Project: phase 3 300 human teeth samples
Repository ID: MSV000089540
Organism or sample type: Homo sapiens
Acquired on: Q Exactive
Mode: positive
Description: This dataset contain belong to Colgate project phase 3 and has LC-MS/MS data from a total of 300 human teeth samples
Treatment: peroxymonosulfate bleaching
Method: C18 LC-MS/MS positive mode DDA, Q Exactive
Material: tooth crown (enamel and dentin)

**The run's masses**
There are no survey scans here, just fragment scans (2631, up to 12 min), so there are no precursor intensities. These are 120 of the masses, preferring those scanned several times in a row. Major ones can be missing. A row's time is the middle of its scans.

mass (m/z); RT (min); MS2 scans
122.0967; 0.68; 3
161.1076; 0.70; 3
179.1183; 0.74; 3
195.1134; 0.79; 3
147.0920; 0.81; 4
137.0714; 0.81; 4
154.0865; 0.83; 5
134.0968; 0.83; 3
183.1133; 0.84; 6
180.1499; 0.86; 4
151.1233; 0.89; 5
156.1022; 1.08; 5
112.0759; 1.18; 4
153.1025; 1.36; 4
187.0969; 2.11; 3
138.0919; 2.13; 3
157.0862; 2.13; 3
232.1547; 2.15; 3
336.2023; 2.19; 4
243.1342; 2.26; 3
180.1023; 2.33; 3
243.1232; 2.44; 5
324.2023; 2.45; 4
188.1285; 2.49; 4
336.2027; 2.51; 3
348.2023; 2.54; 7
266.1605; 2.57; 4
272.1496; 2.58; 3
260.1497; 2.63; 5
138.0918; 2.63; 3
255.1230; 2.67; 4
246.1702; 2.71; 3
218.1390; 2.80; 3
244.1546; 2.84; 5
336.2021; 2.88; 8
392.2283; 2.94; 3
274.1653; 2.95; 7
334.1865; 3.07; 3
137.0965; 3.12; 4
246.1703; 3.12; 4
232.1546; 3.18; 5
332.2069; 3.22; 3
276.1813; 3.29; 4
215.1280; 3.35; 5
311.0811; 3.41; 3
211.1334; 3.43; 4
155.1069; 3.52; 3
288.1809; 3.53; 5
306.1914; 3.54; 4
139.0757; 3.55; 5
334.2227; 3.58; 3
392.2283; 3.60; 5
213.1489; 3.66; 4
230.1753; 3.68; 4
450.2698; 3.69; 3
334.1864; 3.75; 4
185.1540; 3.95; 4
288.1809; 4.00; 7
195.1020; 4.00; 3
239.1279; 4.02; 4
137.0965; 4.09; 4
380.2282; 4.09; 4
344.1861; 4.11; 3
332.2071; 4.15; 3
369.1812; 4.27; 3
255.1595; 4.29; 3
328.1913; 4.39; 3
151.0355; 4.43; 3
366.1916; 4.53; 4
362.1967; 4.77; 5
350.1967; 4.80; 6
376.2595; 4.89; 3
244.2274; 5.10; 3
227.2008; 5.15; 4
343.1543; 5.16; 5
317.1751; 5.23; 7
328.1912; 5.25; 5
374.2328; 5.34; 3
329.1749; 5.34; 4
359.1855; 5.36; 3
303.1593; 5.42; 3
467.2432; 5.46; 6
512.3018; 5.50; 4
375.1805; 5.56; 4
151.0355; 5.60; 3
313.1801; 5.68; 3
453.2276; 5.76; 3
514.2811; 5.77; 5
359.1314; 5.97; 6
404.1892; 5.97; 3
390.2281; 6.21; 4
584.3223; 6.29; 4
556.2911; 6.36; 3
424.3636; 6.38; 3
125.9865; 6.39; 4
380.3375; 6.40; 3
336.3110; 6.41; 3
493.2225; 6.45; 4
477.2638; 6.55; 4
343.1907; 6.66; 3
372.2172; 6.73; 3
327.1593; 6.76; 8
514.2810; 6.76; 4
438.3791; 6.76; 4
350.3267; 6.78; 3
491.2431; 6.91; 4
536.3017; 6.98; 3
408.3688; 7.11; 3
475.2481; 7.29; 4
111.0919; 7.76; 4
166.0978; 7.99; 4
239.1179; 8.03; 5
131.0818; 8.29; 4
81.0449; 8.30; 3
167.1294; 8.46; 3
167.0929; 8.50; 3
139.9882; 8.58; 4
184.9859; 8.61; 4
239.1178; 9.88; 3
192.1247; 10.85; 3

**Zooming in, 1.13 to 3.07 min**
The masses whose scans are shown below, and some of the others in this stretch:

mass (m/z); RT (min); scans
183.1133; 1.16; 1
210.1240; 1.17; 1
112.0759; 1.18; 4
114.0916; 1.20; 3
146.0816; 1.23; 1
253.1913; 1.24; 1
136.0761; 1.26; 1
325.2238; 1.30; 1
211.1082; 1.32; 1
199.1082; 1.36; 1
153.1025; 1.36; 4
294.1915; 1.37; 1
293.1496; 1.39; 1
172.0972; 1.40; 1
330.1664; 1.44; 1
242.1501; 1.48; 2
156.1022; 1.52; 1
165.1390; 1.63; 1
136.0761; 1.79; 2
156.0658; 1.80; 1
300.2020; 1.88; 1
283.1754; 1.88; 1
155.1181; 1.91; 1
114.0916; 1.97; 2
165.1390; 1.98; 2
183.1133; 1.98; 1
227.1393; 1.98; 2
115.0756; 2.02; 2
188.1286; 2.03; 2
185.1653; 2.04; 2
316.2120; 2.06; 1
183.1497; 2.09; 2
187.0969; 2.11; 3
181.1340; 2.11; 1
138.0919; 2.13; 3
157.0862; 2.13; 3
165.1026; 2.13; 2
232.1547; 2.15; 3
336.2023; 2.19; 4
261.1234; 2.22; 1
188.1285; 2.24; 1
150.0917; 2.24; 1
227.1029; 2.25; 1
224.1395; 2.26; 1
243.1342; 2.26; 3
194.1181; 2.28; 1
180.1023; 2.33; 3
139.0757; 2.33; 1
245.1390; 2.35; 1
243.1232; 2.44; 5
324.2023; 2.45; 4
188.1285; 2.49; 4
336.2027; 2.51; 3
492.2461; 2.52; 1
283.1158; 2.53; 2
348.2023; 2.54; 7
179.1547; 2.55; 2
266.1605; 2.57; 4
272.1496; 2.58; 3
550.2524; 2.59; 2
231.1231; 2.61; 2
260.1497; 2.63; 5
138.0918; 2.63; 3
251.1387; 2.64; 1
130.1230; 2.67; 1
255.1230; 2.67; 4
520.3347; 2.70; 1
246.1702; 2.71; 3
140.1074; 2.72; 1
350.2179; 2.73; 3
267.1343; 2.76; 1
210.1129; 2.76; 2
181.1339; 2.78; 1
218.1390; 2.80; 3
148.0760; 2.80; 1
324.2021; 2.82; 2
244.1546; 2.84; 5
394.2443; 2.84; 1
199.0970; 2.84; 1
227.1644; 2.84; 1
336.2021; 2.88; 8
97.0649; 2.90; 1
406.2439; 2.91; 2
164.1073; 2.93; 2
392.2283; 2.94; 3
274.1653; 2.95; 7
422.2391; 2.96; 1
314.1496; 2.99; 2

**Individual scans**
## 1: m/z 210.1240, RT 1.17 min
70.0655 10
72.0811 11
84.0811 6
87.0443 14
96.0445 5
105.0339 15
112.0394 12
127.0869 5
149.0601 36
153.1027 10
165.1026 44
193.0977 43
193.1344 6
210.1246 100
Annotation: The ion is C10H16N3O2+. Confidence 0.97.
Peaks:
70.0655 C4H8N+ (loss of C6H8N2O2)
72.0811 C4H10N+ (loss of C6H6N2O2)
84.0811 C5H10N+ (loss of C5H6N2O2)
87.0443 C4H7O2+ (loss of C6H9N3)
96.0445 C5H6NO+ (loss of C5H10N2O)
105.0339 C7H5O+ (loss of C3H11N3O)
112.0394 C5H6NO2+ (loss of C5H10N2)
127.0869 C6H11N2O+ (loss of C4H5NO)
149.0601 C9H9O2+ (loss of CH7N3)
153.1027 C8H13N2O+ (loss of C2H3NO)
165.1026 C9H13N2O+ (loss of CH3NO)
193.0977 C10H13N2O2+ (loss of NH3)
210.1246 precursor

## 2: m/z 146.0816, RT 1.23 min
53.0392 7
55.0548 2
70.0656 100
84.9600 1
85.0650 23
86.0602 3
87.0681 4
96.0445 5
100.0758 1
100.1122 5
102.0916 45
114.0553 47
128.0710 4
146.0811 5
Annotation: C6H12NO3+; most likely C6H11NO3 as [M+H]+. No structure assigned. Confidence 0.90.
Peaks:
53.0392 C4H5+ (loss of C2H7NO3)
70.0656 C4H8N+ (loss of C2H4O3)
85.0650 C5H9O+ (loss of CH3NO2)
96.0445 C5H6NO+
102.0916 C5H12NO+ (loss of CO2)
114.0553 C5H8NO2+ (loss of CH4O)
146.0811 precursor

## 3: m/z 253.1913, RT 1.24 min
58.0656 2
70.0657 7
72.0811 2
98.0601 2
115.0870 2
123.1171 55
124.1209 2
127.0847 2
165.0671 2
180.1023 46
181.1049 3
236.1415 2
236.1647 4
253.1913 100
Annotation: C14H25N2O2+; most likely C14H24N2O2 as [M+H]+. No structure assigned. Confidence 0.87.
Possible structures for C14H24N2O2 [M+H]+ (probability):
1-(2,2,6,6-tetramethylpiperidin-4-yl)piperidine-2,6-dione, CC1(C)CC(N2C(=O)CCCC2=O)CC(C)(C)N1, p=0.13
CC1CC(=O)N(C2CC(C)(C)NC(C)(C)C2)C1=O, p=0.12
none of these, p=0.75
Peaks:
58.0656 C3H8N+ (loss of C11H17NO2)
70.0657 C4H8N+ (loss of C10H17NO2)
123.1171 C9H15+ (loss of C5H10N2O2)
180.1023 C10H14NO2+ (loss of C4H11N)
236.1647 C14H22NO2+ (loss of NH3)
253.1913 precursor

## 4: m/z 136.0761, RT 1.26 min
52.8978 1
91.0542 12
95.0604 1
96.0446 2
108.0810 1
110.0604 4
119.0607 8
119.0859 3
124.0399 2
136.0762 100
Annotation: The ion is C8H10NO+. Confidence 0.91.
Peaks:
91.0542 C7H7+ (loss of CH3NO)
96.0446 C5H6NO+ (loss of C3H4)
108.0810 C7H10N+ (loss of CO)
110.0604 C6H8NO+ (loss of C2H2)
136.0762 precursor

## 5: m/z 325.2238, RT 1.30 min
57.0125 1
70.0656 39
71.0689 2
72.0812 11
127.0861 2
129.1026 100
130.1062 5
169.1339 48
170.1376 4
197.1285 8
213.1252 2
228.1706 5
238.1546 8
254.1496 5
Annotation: C16H29N4O3+; most likely C16H28N4O3 as [M+H]+. No structure assigned. Confidence 0.97. Likely class: Carboxylic acids and derivatives.
Possible structures for C16H28N4O3 [M+H]+ (probability):
CC(C)C(NC(=O)C1CCCN1)C(=O)NCC(=O)N1CCCC1 (in silico), p=0.15
none of these, p=0.85
Peaks:
70.0656 C4H8N+
72.0812 C4H10N+
129.1026 C6H13N2O+ (loss of C10H16N2O2)
169.1339 C9H17N2O+ (loss of C7H12N2O2)
197.1285 C10H17N2O2+ (loss of C6H12N2O)
228.1706 C11H22N3O2+ (loss of C5H7NO)
254.1496 C12H20N3O3+ (loss of C4H9N)

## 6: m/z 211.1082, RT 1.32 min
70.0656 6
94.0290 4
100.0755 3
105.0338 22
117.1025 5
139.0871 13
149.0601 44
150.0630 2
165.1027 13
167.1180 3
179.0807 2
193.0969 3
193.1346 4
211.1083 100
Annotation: C10H15N2O3+; most likely C10H14N2O3 as [M+H]+. No structure assigned. Confidence 0.77.
Possible structures for C10H14N2O3 [M+H]+ (probability):
Cyclic-Pro-hyp, O=C1C2CC(O)CN2C(=O)C2CCCN12, p=0.04
3-methyl-2-(1H-pyrrole-2-carbonylamino)butanoic acid, CC(C)C(NC(=O)c1ccc[nH]1)C(=O)O, p=0.04
Pelopurin A, O=C1C2CCCN2C(=O)C2(O)CCCN12, p=0.03
none of these, p=0.89
Peaks:
70.0656 C4H8N+ (loss of C6H7NO3)
94.0290 C5H4NO+ (loss of C5H11NO2)
100.0755 C5H10NO+ (loss of C5H5NO2)
105.0338 C7H5O+ (loss of C3H10N2O2)
139.0871 C7H11N2O+ (loss of C3H4O2)
149.0601 C9H9O2+ (loss of CH6N2O)
165.1027 C9H13N2O+ (loss of CH2O2)
167.1180 C9H15N2O+ (loss of CO2)
193.0969 C10H13N2O2+ (loss of H2O)
211.1083 precursor

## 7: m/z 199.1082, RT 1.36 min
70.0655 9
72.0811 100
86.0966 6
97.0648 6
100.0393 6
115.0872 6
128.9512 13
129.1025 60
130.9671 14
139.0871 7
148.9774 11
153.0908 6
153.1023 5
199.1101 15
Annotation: The ion is C9H15N2O3+. Confidence 1.00. Likely class: Carboxylic acids and derivatives.
Peaks:
70.0655 C4H8N+ (loss of C5H7NO3)
72.0811 C4H10N+ (loss of C5H5NO3)
86.0966 C5H12N+ (loss of C4H3NO3)
97.0648 C6H9O+ (loss of C3H6N2O2)
100.0393 C4H6NO2+ (loss of C5H9NO)
115.0872 C5H11N2O+ (loss of C4H4O2)
129.1025 C6H13N2O+ (loss of C3H2O2)
139.0871 C7H11N2O+ (loss of C2H4O2)
153.1023 C8H13N2O+ (loss of CH2O2)
199.1101 precursor

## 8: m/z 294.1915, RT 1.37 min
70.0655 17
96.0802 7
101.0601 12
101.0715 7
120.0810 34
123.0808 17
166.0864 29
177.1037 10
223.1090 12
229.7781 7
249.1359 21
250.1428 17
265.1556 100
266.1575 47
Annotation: Low-mass fragments fit 101.0715 C4H9N2O+, 101.0601 C5H9O2+, 70.0655 C4H8N+. Possible markers: 70.0655 (proline immonium). No formula scored well. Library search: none.

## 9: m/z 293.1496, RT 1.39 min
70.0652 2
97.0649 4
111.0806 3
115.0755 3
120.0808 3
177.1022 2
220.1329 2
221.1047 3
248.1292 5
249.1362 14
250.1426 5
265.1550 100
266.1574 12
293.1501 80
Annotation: Neutral losses: CO to 265.1550. Ranked ion formulas (unconfirmed): C15H21N2O4+, score 0.85. If right, neutral C15H20N2O4, [M+H]+. Under C15H21N2O4+: peaks explained: 265.1550 C14H21N2O3+, 248.1292 C14H18NO3+. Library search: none.

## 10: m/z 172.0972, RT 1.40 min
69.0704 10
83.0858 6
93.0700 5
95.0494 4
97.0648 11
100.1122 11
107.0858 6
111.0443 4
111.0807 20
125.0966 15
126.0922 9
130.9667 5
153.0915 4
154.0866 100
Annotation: C8H14NO3+; most likely C8H13NO3 as [M+H]+. No structure assigned. Confidence 0.96.
Peaks:
69.0704 C5H9+ (loss of C3H5NO3)
83.0858 C6H11+ (loss of C2H3NO3)
93.0700 C7H9+ (loss of CH5NO3)
97.0648 C6H9O+ (loss of C2H5NO2)
100.1122 C6H14N+ (loss of C2O3)
111.0807 C7H11O+ (loss of CH3NO2)
126.0922 C7H12NO+ (loss of CH2O2)
154.0866 C8H12NO2+ (loss of H2O)

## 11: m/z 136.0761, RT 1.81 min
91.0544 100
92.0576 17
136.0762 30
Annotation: Ion formula probably C8H10NO+. Confidence 0.89.
Peaks:
91.0544 C7H7+ (loss of CH3NO)
136.0762 precursor

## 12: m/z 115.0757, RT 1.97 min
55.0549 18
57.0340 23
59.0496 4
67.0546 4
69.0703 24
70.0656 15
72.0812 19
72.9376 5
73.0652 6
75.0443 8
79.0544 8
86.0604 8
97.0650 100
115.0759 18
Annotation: Neutral losses: H2O to 97.0650, CH2O2 to 69.0703, C2H4O2 to 55.0549. Low-mass fragments fit 97.0650 C6H9O+, 86.0604 C4H8NO+, 75.0443 C3H7O2+, 73.0652 C4H9O+, 70.0656 C4H8N+, 69.0703 C5H9+, 57.0340 C3H5O+. Possible markers: 70.0656 (proline immonium). No formula scored well. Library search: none.

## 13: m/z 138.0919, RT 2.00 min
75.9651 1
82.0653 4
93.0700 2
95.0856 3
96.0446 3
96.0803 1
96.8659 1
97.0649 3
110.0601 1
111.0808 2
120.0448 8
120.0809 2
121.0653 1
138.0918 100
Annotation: The ion is C8H12NO+. Confidence 0.97.
Peaks:
82.0653 C5H8N+ (loss of C3H4O)
93.0700 C7H9+ (loss of CH3NO)
95.0856 C7H11+ (loss of HNCO)
96.0446 C5H6NO+ (loss of C3H6)
96.0803 C6H10N+ (loss of C2H2O)
97.0649 C6H9O+ (loss of C2H3N)
110.0601 C6H8NO+ (loss of C2H4)
111.0808 C7H11O+ (loss of HCN)
120.0809 C8H10N+ (loss of H2O)
121.0653 C8H9O+ (loss of NH3)
138.0918 precursor

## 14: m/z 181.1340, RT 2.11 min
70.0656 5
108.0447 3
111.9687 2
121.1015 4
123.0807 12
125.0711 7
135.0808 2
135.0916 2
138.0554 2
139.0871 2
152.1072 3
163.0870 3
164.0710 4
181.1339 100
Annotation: C10H17N2O+; most likely C10H16N2O as [M+H]+. No structure assigned. Confidence 0.71.
Peaks:
70.0656 C4H8N+ (loss of C6H9NO)
108.0447 C6H6NO+ (loss of C4H11N)
121.1015 C9H13+ (loss of CH4N2O)
125.0711 C6H9N2O+ (loss of C4H8)
135.0808 C9H11O+ (loss of CH6N2)
135.0916 C8H11N2+ (loss of C2H6O)
139.0871 C7H11N2O+ (loss of C3H6)
152.1072 C9H14NO+ (loss of CH3N)
181.1339 precursor

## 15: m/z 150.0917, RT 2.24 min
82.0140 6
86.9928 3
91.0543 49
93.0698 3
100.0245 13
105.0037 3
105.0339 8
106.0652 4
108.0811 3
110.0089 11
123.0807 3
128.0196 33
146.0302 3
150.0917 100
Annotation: The ion is C9H12NO+.

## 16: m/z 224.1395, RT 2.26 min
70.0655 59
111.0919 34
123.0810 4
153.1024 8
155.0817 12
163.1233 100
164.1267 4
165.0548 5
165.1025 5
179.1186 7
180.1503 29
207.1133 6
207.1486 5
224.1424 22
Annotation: The ion is C11H18N3O2+. A better scan would help confirm this. Confidence 0.95.
Peaks:
70.0655 C4H8N+ (loss of C7H10N2O2)
111.0919 C6H11N2+ (loss of C5H7NO2)
153.1024 C8H13N2O+ (loss of C3H5NO)
155.0817 C7H11N2O2+ (loss of C4H7N)
163.1233 C10H15N2+ (loss of CH3NO2)
165.1025 C9H13N2O+ (loss of C2H5NO)
179.1186 C10H15N2O+ (loss of CH3NO)
180.1503 C10H18N3+ (loss of CO2)
207.1133 C11H15N2O2+ (loss of NH3)
224.1424 precursor

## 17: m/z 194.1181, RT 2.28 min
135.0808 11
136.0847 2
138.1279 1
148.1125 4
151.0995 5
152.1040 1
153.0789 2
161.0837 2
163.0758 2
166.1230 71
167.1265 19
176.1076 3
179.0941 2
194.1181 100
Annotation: C11H16NO2+; most likely C11H15NO2 as [M+H]+. No structure assigned. Confidence 0.71.
Possible structures for C11H15NO2 [M+H]+ (probability):
1-methyl-3,4-di(propan-2-ylidene)pyrrolidine-2,5-dione, CC(C)=C1C(=O)N(C)C(=O)C1=C(C)C, p=0.09
CNC1=C(C)C(=O)C=C(C(C)C)C1=O, p=0.04
none of these, p=0.87
Peaks:
135.0808 C9H11O+ (loss of C2H5NO)
148.1125 C10H14N+ (loss of CH2O2)
166.1230 C10H16NO+ (loss of CO)
194.1181 precursor

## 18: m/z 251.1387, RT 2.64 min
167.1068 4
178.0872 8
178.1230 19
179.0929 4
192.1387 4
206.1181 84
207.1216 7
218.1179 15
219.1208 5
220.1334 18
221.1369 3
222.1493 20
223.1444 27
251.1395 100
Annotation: Ion formula probably C13H19N2O3+. This ion alone may not settle the call. Confidence 0.57.
Peaks:
167.1068 C10H15O2+ (loss of C3H4N2O)
178.0872 C10H12NO2+ (loss of C3H7NO)
178.1230 C11H16NO+ (loss of C2H3NO2)
192.1387 C12H18NO+ (loss of CHNO2)
206.1181 C12H16NO2+ (loss of CH3NO)
223.1444 C12H19N2O2+ (loss of CO)
251.1395 precursor

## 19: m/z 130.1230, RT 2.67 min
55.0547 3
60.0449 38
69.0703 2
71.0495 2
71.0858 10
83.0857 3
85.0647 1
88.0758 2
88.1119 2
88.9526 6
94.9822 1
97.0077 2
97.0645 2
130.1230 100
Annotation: C7H16NO+; most likely C7H15NO as [M+H]+. No structure assigned. Confidence 0.94.
Possible structures for C7H15NO [M+H]+ (probability):
N-pentylacetamide, CCCCCNC(C)=O, p=0.07
N-(3-Methylbutyl)acetamide, CC(=O)NCCC(C)C, p=0.04
none of these, p=0.89
Peaks:
55.0547 C4H7+ (loss of C3H9NO)
60.0449 C2H6NO+ (loss of C5H10)
69.0703 C5H9+ (loss of C2H7NO)
71.0495 C4H7O+ (loss of C3H9N)
71.0858 C5H11+ (loss of C2H5NO)
83.0857 C6H11+ (loss of CH5NO)
88.0758 C4H10NO+ (loss of C3H6)
88.1119 C5H14N+ (loss of C2H2O)
130.1230 precursor

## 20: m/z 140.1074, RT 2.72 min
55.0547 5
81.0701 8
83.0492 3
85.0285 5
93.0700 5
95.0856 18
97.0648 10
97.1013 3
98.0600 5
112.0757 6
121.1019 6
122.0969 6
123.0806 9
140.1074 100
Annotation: The ion is C8H14NO+. Confidence 1.00.
Peaks:
55.0547 C4H7+ (loss of C4H7NO)
81.0701 C6H9+ (loss of C2H5NO)
83.0492 C5H7O+ (loss of C3H7N)
93.0700 C7H9+ (loss of CH5NO)
95.0856 C7H11+ (loss of CH3NO)
97.0648 C6H9O+ (loss of C2H5N)
97.1013 C7H13+ (loss of HNCO)
98.0600 C5H8NO+ (loss of C3H6)
112.0757 C6H10NO+ (loss of C2H4)
122.0969 C8H12N+ (loss of H2O)
140.1074 precursor

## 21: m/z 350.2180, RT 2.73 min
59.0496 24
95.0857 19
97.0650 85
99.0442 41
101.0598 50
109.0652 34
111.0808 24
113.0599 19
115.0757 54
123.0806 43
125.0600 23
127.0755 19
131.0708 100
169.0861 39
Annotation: C16H32NO7+; most likely C16H28O7 as [M+NH4]+. No structure assigned. Confidence 0.96.
Peaks:
59.0496 C3H7O+
95.0857 C7H11+
97.0650 C6H9O+
99.0442 C5H7O2+
101.0598 C5H9O2+
109.0652 C7H9O+
111.0808 C7H11O+
113.0599 C6H9O2+
115.0757 C6H11O2+
125.0600 C7H9O2+
127.0755 C7H11O2+
131.0708 C6H11O3+
169.0861 C9H13O3+

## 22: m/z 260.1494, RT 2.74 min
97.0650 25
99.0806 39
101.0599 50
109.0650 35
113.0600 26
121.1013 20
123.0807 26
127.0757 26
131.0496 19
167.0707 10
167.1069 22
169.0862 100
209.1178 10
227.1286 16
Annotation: Ion formula probably C12H22NO5+. Confidence 0.88.
Peaks:
97.0650 C6H9O+ (loss of C6H13NO4)
99.0806 C6H11O+ (loss of C6H11NO4)
101.0599 C5H9O2+ (loss of C7H13NO3)
109.0650 C7H9O+ (loss of C5H13NO4)
113.0600 C6H9O2+ (loss of C6H13NO3)
121.1013 C9H13+ (loss of C3H9NO5)
127.0757 C7H11O2+ (loss of C5H11NO3)
131.0496 C9H7O+
167.0707 C9H11O3+
167.1069 C10H15O2+ (loss of C2H7NO3)
169.0862 C9H13O3+ (loss of C3H9NO2)

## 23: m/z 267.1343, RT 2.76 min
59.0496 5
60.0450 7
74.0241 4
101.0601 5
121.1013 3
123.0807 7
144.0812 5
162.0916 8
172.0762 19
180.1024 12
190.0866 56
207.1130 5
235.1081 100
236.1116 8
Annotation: The ion is C13H19N2O4+. Confidence 0.90.
Peaks:
59.0496 C3H7O+
60.0450 C2H6NO+
101.0601 C5H9O2+ (loss of C8H10N2O2)
144.0812 C10H10N+ (loss of C3H9NO4)
162.0916 C10H12NO+ (loss of C3H7NO3)
172.0762 C11H10NO+
180.1024 C10H14NO2+ (loss of C3H5NO2)
190.0866 C11H12NO2+ (loss of C2H7NO2)
207.1130 C11H15N2O2+ (loss of C2H4O2)
235.1081 C12H15N2O3+ (loss of CH4O)

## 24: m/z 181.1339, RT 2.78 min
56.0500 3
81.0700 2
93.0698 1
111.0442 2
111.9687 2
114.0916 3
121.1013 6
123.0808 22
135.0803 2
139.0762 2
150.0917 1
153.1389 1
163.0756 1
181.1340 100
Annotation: The ion is C10H17N2O+. Confidence 0.99.
Peaks:
56.0500 C3H6N+ (loss of C7H11NO)
81.0700 C6H9+ (loss of C4H8N2O)
93.0698 C7H9+ (loss of C3H8N2O)
114.0916 C6H12NO+ (loss of C4H5N)
121.1013 C9H13+ (loss of CH4N2O)
135.0803 C9H11O+ (loss of CH6N2)
150.0917 C9H12NO+ (loss of CH5N)
153.1389 C9H17N2+ (loss of CO)
181.1340 precursor

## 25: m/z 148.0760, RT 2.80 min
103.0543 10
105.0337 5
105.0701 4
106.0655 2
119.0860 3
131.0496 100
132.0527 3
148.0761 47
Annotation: The ion is C9H10NO+. Confidence 1.00. Likely class: Cinnamic acids and derivatives.
Peaks:
103.0543 C8H7+ (loss of CH3NO)
105.0337 C7H5O+ (loss of C2H5N)
131.0496 C9H7O+ (loss of NH3)
148.0761 precursor

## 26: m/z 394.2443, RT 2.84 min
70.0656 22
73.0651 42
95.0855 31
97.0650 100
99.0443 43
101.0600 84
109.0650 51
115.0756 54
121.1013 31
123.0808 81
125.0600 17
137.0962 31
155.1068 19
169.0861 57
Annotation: The ion is C18H36NO8+. Confidence 0.99.
Peaks:
73.0651 C4H9O+
95.0855 C7H11+
97.0650 C6H9O+
99.0443 C5H7O2+
101.0600 C5H9O2+
109.0650 C7H9O+
115.0756 C6H11O2+
121.1013 C9H13+
125.0600 C7H9O2+
137.0962 C9H13O+
155.1068 C9H15O2+
169.0861 C9H13O3+

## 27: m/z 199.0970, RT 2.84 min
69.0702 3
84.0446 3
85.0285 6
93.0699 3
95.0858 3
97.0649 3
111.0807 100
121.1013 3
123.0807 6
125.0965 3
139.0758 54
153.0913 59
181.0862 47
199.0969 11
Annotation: C10H15O4+; most likely C10H14O4 as [M+H]+. No structure assigned. Confidence 0.99.
Peaks:
85.0285 C4H5O2+ (loss of C6H10O2)
111.0807 C7H11O+ (loss of C3H4O3)
139.0758 C8H11O2+ (loss of C2H4O2)
153.0913 C9H13O2+ (loss of CH2O2)
181.0862 C10H13O3+ (loss of H2O)
199.0969 precursor

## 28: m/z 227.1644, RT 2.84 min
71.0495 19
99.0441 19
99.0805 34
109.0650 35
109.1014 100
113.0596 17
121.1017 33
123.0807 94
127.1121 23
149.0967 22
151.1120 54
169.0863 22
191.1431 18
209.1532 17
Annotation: The ion is C13H23O3+. Confidence 1.00.
Peaks:
71.0495 C4H7O+ (loss of C9H16O2)
99.0441 C5H7O2+ (loss of C8H16O)
99.0805 C6H11O+ (loss of C7H12O2)
109.0650 C7H9O+ (loss of C6H14O2)
109.1014 C8H13+ (loss of C5H10O3)
113.0596 C6H9O2+ (loss of C7H14O)
121.1017 C9H13+ (loss of C4H10O3)
127.1121 C8H15O+ (loss of C5H8O2)
149.0967 C10H13O+
151.1120 C10H15O+ (loss of C3H8O2)
169.0863 C9H13O3+ (loss of C4H10)
191.1431 C13H19O+ (loss of 2 H2O)
209.1532 C13H21O2+ (loss of H2O)

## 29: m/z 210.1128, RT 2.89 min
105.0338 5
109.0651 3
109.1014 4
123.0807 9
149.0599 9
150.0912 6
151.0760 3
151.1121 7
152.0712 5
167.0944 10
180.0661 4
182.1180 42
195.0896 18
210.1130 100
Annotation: C11H16NO3+; most likely C11H15NO3 as [M+H]+. No structure assigned. Confidence 0.96.
Peaks:
105.0338 C7H5O+ (loss of C4H11NO2)
109.0651 C7H9O+ (loss of C4H7NO2)
109.1014 C8H13+ (loss of C3H3NO3)
149.0599 C9H9O2+ (loss of C2H7NO)
150.0912 C9H12NO+ (loss of C2H4O2)
151.0760 C9H11O2+ (loss of C2H5NO)
151.1121 C10H15O+ (loss of CHNO2)
152.0712 C8H10NO2+ (loss of C3H6O)
167.0944 C9H13NO2+•
180.0661 C9H10NO3+ (loss of C2H6)
182.1180 C10H16NO2+ (loss of CO)
195.0896 C10H13NO3+•
210.1130 precursor

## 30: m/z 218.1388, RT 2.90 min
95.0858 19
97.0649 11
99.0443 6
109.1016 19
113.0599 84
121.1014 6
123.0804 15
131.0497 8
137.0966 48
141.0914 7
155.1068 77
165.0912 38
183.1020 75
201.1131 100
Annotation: The ion is C10H20NO4+. Confidence 1.00.
Peaks:
95.0858 C7H11+ (loss of C3H9NO4)
97.0649 C6H9O+ (loss of C4H11NO3)
99.0443 C5H7O2+ (loss of C5H13NO2)
109.1016 C8H13+ (loss of C2H7NO4)
113.0599 C6H9O2+ (loss of C4H11NO2)
121.1014 C9H13+
137.0966 C9H13O+
141.0914 C8H13O2+ (loss of C2H7NO2)
155.1068 C9H15O2+ (loss of CH5NO2)
165.0912 C10H13O2+ (loss of 2 H2O + NH3)
183.1020 C10H15O3+ (loss of H2O + NH3)
201.1131 C10H17O4+ (loss of NH3)

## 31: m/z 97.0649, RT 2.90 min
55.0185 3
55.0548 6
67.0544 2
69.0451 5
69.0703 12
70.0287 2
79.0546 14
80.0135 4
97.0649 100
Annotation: The ion is C6H9O+. Confidence 1.00.
Peaks:
55.0185 C3H3O+ (loss of C3H6)
55.0548 C4H7+ (loss of C2H2O)
67.0544 C5H7+ (loss of CH2O)
69.0703 C5H9+ (loss of CO)
79.0546 C6H7+ (loss of H2O)
97.0649 precursor

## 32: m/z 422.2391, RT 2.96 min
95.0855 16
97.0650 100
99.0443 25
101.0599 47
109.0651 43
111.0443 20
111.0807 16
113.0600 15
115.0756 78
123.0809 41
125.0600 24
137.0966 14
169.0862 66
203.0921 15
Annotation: C19H36NO9+; most likely C19H32O9 as [M+NH4]+. No structure assigned. Confidence 0.97.
Peaks:
95.0855 C7H11+
97.0650 C6H9O+
99.0443 C5H7O2+
101.0599 C5H9O2+
109.0651 C7H9O+
111.0443 C6H7O2+
111.0807 C7H11O+
113.0600 C6H9O2+
115.0756 C6H11O2+
125.0600 C7H9O2+
137.0966 C9H13O+
169.0862 C9H13O3+
203.0921 C9H15O5+

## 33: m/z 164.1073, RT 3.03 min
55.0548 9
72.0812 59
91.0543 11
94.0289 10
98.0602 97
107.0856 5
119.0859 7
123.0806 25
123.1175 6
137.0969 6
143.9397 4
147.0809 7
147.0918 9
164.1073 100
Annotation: The ion is C10H14NO+. Confidence 0.99.
Peaks:
55.0548 C4H7+ (loss of C6H7NO)
72.0812 C4H10N+ (loss of C6H4O)
91.0543 C7H7+ (loss of C3H7NO)
94.0289 C5H4NO+ (loss of C5H10)
98.0602 C5H8NO+ (loss of C5H6)
107.0856 C8H11+ (loss of C2H3NO)
119.0859 C9H11+ (loss of CH3NO)
137.0969 C9H13O+ (loss of HCN)
147.0809 C10H11O+ (loss of NH3)
164.1073 precursor

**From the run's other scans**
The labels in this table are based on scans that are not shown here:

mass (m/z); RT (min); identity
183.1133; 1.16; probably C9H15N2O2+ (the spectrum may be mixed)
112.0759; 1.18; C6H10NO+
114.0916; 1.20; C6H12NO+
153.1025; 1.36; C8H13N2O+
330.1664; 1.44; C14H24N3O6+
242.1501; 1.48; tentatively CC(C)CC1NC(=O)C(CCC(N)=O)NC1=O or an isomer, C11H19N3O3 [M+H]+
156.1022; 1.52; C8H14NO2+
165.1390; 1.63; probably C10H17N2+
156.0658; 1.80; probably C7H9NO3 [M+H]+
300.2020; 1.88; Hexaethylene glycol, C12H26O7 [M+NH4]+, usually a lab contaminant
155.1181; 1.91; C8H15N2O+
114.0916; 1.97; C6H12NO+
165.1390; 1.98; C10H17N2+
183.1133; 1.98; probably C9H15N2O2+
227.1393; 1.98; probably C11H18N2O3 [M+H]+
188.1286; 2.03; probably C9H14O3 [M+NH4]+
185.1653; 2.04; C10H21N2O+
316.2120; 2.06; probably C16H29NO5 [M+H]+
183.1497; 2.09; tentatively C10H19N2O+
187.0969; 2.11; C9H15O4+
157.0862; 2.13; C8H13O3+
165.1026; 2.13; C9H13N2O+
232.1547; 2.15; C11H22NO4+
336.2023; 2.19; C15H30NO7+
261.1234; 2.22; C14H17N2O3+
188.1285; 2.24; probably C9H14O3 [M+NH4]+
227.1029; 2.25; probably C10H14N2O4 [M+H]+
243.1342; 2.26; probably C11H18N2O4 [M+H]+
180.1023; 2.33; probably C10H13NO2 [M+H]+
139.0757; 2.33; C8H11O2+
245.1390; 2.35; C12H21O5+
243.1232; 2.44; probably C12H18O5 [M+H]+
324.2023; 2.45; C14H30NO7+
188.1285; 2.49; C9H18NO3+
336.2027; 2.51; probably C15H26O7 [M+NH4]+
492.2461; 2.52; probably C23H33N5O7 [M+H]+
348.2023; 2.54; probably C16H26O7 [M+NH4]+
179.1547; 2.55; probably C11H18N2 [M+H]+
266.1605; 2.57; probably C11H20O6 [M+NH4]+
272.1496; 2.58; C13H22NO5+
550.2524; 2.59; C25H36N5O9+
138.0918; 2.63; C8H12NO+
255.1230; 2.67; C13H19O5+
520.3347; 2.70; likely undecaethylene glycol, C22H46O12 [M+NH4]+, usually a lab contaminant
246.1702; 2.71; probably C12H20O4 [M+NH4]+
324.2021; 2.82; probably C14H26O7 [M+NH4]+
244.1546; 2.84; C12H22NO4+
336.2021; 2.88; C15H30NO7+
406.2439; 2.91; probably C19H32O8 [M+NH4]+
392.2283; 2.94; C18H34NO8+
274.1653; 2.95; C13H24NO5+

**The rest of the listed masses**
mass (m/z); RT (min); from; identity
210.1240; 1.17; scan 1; C10H16N3O2+
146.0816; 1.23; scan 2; probably C6H11NO3 [M+H]+
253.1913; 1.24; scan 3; probably C14H24N2O2 [M+H]+
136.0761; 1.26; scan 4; C8H10NO+
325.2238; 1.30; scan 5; probably C16H28N4O3 [M+H]+
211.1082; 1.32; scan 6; probably C10H14N2O3 [M+H]+
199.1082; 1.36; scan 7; C9H15N2O3+
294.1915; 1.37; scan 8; unassigned
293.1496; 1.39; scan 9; unassigned
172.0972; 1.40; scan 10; probably C8H13NO3 [M+H]+
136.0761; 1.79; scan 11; tentatively C8H10NO+
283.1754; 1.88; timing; probably [M+H]+ of the molecule that gives 300.2020 (Hexaethylene glycol), usually a lab contaminant
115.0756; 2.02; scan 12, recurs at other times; unassigned (perhaps background, or a peak's tail)
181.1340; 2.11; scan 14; probably C10H16N2O [M+H]+
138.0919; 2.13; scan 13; C8H12NO+
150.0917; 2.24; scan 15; probably C9H12NO+
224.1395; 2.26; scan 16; probably C11H18N3O2+
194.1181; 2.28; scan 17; probably C11H15NO2 [M+H]+
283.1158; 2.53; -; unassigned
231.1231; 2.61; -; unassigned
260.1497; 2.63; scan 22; tentatively C12H22NO5+
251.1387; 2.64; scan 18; tentatively C13H19N2O3+
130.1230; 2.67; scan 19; probably C7H15NO [M+H]+
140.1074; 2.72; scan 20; C8H14NO+
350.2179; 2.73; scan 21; probably C16H28O7 [M+NH4]+
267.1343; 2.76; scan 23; C13H19N2O4+
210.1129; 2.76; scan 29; probably C11H15NO3 [M+H]+
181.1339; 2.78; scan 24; C10H17N2O+
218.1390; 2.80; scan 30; C10H20NO4+
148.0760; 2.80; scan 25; C9H10NO+
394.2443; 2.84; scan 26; C18H36NO8+
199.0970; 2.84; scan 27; probably C10H14O4 [M+H]+
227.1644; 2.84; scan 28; C13H23O3+
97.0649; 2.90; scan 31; C6H9O+
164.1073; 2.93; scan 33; C10H14NO+
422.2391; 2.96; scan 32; probably C19H32O9 [M+NH4]+
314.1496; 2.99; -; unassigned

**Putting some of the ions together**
- At 1.88 min, 2 masses probably come from one molecule, Hexaethylene glycol (C12H26O7), usually a lab contaminant: 300.2020 [M+NH4]+ and 283.1754 [M+H]+.